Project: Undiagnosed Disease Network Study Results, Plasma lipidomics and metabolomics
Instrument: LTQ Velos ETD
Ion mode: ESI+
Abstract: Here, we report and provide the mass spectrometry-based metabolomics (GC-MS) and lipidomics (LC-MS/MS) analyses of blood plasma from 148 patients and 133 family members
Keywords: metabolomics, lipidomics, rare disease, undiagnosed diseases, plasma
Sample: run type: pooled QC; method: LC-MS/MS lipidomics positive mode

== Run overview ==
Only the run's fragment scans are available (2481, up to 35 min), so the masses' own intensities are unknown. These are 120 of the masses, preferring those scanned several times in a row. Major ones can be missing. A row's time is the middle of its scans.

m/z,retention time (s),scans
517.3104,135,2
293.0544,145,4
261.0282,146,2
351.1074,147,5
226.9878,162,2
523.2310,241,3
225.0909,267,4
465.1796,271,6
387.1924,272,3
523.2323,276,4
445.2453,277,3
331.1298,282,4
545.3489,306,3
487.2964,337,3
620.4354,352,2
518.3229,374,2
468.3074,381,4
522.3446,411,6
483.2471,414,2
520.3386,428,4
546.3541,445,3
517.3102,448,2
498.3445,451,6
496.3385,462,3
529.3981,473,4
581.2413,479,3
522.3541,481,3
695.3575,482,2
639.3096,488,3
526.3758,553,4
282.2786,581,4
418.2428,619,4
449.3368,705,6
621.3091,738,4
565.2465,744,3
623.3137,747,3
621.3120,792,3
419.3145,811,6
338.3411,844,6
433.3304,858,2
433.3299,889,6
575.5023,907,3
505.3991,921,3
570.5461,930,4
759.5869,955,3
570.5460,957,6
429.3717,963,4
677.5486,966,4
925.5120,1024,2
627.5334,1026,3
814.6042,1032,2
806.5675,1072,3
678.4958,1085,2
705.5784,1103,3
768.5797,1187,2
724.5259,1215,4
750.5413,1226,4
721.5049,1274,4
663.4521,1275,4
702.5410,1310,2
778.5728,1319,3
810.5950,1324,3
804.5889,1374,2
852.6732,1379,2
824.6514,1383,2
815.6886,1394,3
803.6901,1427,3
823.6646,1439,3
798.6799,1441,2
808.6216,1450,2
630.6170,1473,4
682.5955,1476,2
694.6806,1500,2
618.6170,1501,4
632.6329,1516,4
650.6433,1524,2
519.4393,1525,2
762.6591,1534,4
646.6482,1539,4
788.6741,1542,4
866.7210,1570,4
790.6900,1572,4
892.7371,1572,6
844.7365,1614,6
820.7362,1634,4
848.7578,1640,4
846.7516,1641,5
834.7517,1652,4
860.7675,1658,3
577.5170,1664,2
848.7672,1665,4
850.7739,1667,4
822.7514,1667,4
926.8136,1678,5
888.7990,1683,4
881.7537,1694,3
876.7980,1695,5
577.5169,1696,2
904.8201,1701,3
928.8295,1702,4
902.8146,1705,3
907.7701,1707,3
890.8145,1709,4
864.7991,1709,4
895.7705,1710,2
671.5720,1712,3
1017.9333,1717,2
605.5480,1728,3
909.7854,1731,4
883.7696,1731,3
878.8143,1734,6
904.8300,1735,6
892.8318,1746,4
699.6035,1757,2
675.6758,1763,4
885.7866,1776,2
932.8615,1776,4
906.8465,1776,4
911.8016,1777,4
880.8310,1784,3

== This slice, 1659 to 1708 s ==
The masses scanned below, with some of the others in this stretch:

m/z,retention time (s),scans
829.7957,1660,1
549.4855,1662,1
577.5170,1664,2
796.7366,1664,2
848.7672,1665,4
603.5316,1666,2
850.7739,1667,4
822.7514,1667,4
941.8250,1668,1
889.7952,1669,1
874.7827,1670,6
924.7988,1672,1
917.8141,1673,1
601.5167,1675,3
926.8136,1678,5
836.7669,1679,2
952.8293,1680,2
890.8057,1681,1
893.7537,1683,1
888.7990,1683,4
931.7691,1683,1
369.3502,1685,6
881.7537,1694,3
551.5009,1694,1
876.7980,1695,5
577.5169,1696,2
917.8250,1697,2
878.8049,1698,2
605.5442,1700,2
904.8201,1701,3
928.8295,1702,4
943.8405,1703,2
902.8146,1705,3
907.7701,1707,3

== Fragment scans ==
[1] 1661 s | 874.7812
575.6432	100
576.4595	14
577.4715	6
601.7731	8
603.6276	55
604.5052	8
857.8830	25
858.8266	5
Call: Tentative composition C55H104NO6+. This scan alone may not settle the call.

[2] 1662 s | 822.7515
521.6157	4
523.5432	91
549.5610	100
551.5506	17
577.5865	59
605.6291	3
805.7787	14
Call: Ion C51H100NO6+, likely [M+NH4]+ of C51H96O6; structure open. This scan alone may not settle the call.
Fragment ions:
549.5610 C37H73O2+
523.5432 C35H71O2+

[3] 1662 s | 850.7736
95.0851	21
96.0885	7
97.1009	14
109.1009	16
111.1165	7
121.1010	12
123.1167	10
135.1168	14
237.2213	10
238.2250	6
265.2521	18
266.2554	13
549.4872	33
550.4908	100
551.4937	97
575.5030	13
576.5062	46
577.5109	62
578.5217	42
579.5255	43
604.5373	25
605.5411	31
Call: Tentative composition C53H102NO6+. What was isolated is the M+2 isotope of that ion.

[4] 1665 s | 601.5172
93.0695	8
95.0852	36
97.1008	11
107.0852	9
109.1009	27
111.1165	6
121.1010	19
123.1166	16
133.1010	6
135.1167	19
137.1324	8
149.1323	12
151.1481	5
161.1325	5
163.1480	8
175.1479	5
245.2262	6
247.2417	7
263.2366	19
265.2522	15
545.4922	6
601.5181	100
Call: Tentative composition C39H69O4+.
Fragment ions:
601.5181 precursor
545.4922 C36H65O3+
265.2522 C18H33O+
263.2366 C18H31O+
247.2417 C18H31+
245.2262 C18H29+
175.1479 C13H19+
163.1480 C12H19+
161.1325 C12H17+
151.1481 C11H19+
149.1323 C11H17+
137.1324 C10H17+
135.1167 C10H15+
133.1010 C10H13+
123.1166 C9H15+
121.1010 C9H13+
111.1165 C8H15+
109.1009 C8H13+
107.0852 C8H11+
97.1008 C7H13+
95.0852 C7H11+
93.0695 C7H9+

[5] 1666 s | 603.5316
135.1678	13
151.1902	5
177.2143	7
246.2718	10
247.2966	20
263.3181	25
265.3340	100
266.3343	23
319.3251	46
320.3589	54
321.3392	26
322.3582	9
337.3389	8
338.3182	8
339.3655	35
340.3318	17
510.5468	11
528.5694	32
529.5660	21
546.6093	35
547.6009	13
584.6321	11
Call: Tentative composition C39H71O4+. This scan alone may not settle the call.

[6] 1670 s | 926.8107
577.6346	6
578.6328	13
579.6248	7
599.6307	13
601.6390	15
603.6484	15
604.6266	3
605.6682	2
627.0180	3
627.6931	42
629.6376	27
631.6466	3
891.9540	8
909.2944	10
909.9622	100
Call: Tentative composition C59H108NO6+. This scan alone may not settle the call.

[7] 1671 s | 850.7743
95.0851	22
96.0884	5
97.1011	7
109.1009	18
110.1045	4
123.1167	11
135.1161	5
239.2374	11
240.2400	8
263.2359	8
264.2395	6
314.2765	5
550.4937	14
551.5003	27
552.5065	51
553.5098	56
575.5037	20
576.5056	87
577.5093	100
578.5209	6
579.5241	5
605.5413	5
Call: The ion is C53H102NO6+. What was isolated is the M+2 isotope of that ion.

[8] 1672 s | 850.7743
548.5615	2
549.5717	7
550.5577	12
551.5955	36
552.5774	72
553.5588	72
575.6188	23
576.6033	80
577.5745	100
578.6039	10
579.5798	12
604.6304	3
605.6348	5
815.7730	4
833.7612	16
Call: Tentative composition C53H102NO6+. What was isolated is the M+2 isotope of that ion.

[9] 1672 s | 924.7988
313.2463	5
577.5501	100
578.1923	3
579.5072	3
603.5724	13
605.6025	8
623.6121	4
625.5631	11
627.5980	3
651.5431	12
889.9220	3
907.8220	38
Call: Tentative composition C59H106NO6+.

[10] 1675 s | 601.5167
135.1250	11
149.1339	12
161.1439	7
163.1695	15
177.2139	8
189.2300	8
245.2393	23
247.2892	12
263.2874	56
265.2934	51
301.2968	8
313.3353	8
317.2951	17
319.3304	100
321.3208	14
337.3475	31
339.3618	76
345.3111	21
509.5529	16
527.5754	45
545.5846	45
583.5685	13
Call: Tentative composition C39H69O4+. This scan alone may not settle the call.

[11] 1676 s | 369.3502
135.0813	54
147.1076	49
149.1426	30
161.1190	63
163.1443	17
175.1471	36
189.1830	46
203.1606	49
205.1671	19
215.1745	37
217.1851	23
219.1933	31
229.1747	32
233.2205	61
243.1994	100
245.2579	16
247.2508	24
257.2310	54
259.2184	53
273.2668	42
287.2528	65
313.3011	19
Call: Tentative composition C27H45+. This scan alone may not settle the call. Some main peaks are unassigned, so the spectrum may be mixed.

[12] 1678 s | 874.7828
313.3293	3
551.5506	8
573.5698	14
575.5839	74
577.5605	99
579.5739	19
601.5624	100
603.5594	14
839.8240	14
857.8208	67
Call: The ion is C55H104NO6+. This scan alone may not settle the call.

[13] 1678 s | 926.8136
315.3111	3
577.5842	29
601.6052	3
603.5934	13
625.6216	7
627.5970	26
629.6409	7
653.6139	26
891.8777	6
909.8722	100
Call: The ion is C59H108NO6+. This scan alone may not settle the call. Some main peaks are unassigned, so the spectrum may be mixed.

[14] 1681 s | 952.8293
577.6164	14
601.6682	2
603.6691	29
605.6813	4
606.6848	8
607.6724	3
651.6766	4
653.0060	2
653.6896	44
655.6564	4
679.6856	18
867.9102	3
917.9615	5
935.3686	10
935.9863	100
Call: Tentative composition C61H110NO6+. This scan alone may not settle the call.

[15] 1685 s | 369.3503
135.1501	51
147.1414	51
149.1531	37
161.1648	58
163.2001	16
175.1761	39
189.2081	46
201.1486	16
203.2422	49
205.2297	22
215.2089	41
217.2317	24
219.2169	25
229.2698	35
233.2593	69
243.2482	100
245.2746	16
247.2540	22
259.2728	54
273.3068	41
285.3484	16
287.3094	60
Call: Tentative composition C27H45+. This scan alone may not settle the call. Some main peaks are unassigned, so the spectrum may be mixed.

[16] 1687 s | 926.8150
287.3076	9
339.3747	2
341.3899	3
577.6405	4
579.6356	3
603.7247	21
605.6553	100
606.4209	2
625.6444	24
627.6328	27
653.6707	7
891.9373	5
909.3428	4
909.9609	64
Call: Tentative composition C59H108NO6+.

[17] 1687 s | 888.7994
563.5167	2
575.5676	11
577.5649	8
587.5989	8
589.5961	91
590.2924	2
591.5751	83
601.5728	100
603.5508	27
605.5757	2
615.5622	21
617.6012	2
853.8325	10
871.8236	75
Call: Tentative composition C56H106NO6+.

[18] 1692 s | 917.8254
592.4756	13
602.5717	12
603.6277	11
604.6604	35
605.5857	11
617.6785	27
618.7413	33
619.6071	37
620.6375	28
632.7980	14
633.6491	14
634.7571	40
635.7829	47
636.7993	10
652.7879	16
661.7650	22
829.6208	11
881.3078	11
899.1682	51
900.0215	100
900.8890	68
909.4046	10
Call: Tentative composition C57H109N2O6+. This ion alone may not settle the call.

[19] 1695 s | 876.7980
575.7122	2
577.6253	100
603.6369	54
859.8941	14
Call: Tentative composition C55H106NO6+.
Fragment ions:
577.6253 C40H81O+

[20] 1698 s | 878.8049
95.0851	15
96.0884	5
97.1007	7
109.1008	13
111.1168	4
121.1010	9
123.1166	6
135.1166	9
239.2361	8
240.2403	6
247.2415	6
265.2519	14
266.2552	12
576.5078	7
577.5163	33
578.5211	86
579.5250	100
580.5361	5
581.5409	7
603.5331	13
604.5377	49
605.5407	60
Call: Tentative composition C55H106NO6+. What was isolated is the M+2 isotope of that ion.

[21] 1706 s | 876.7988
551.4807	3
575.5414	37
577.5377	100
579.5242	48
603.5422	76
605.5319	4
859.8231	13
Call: The ion is C55H106NO6+. This scan alone may not settle the call.

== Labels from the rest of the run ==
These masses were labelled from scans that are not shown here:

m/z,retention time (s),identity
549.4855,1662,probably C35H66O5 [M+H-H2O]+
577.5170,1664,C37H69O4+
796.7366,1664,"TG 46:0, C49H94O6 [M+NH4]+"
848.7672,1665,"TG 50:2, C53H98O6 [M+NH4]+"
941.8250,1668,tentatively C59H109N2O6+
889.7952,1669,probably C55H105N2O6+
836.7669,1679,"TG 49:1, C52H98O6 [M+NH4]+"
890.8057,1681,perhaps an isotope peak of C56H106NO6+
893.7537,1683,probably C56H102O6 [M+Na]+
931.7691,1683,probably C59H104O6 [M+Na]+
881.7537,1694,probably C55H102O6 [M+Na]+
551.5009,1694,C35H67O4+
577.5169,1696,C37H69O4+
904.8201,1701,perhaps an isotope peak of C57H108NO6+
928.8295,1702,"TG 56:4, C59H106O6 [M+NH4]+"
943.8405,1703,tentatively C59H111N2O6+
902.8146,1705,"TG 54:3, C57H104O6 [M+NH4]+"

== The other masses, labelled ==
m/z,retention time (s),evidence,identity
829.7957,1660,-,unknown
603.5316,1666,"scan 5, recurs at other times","tentatively C39H71O4+ (perhaps background, or a peak's tail)"
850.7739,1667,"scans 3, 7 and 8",perhaps an isotope peak of C53H102NO6+
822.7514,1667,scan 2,probably C51H96O6 [M+NH4]+
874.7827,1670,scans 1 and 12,tentatively C55H104NO6+
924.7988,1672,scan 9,tentatively C59H106NO6+
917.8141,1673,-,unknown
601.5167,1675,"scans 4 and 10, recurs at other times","tentatively C39H69O4+ (perhaps background, or a peak's tail)"
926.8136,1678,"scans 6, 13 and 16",tentatively C59H108NO6+
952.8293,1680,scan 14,tentatively C61H110NO6+
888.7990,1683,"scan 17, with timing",probably [M+NH4]+ of the molecule that gives 893.7537 (C56H102O6)
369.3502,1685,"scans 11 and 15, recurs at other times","tentatively C27H45+ (the spectrum may be mixed) (perhaps background, or a peak's tail)"
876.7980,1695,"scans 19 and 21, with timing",probably [M+NH4]+ of the molecule that gives 881.7537 (C55H102O6)
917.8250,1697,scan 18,tentatively C57H109N2O6+
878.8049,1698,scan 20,perhaps an isotope peak of C55H106NO6+
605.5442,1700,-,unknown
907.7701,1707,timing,probably [M+Na]+ of the molecule that gives 902.8146 (TG 54:3)

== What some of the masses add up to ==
- At 1683 s, 2 masses probably come from one molecule, C56H102O6: 893.7537 [M+Na]+ and 888.7990 [M+NH4]+.
- At 1694 s, 2 masses probably come from one molecule, C55H102O6: 881.7537 [M+Na]+ and 876.7980 [M+NH4]+.
- At 1705 s, 2 masses probably come from one molecule, TG 54:3 (C57H104O6): 902.8146 [M+NH4]+ and 907.7701 [M+Na]+.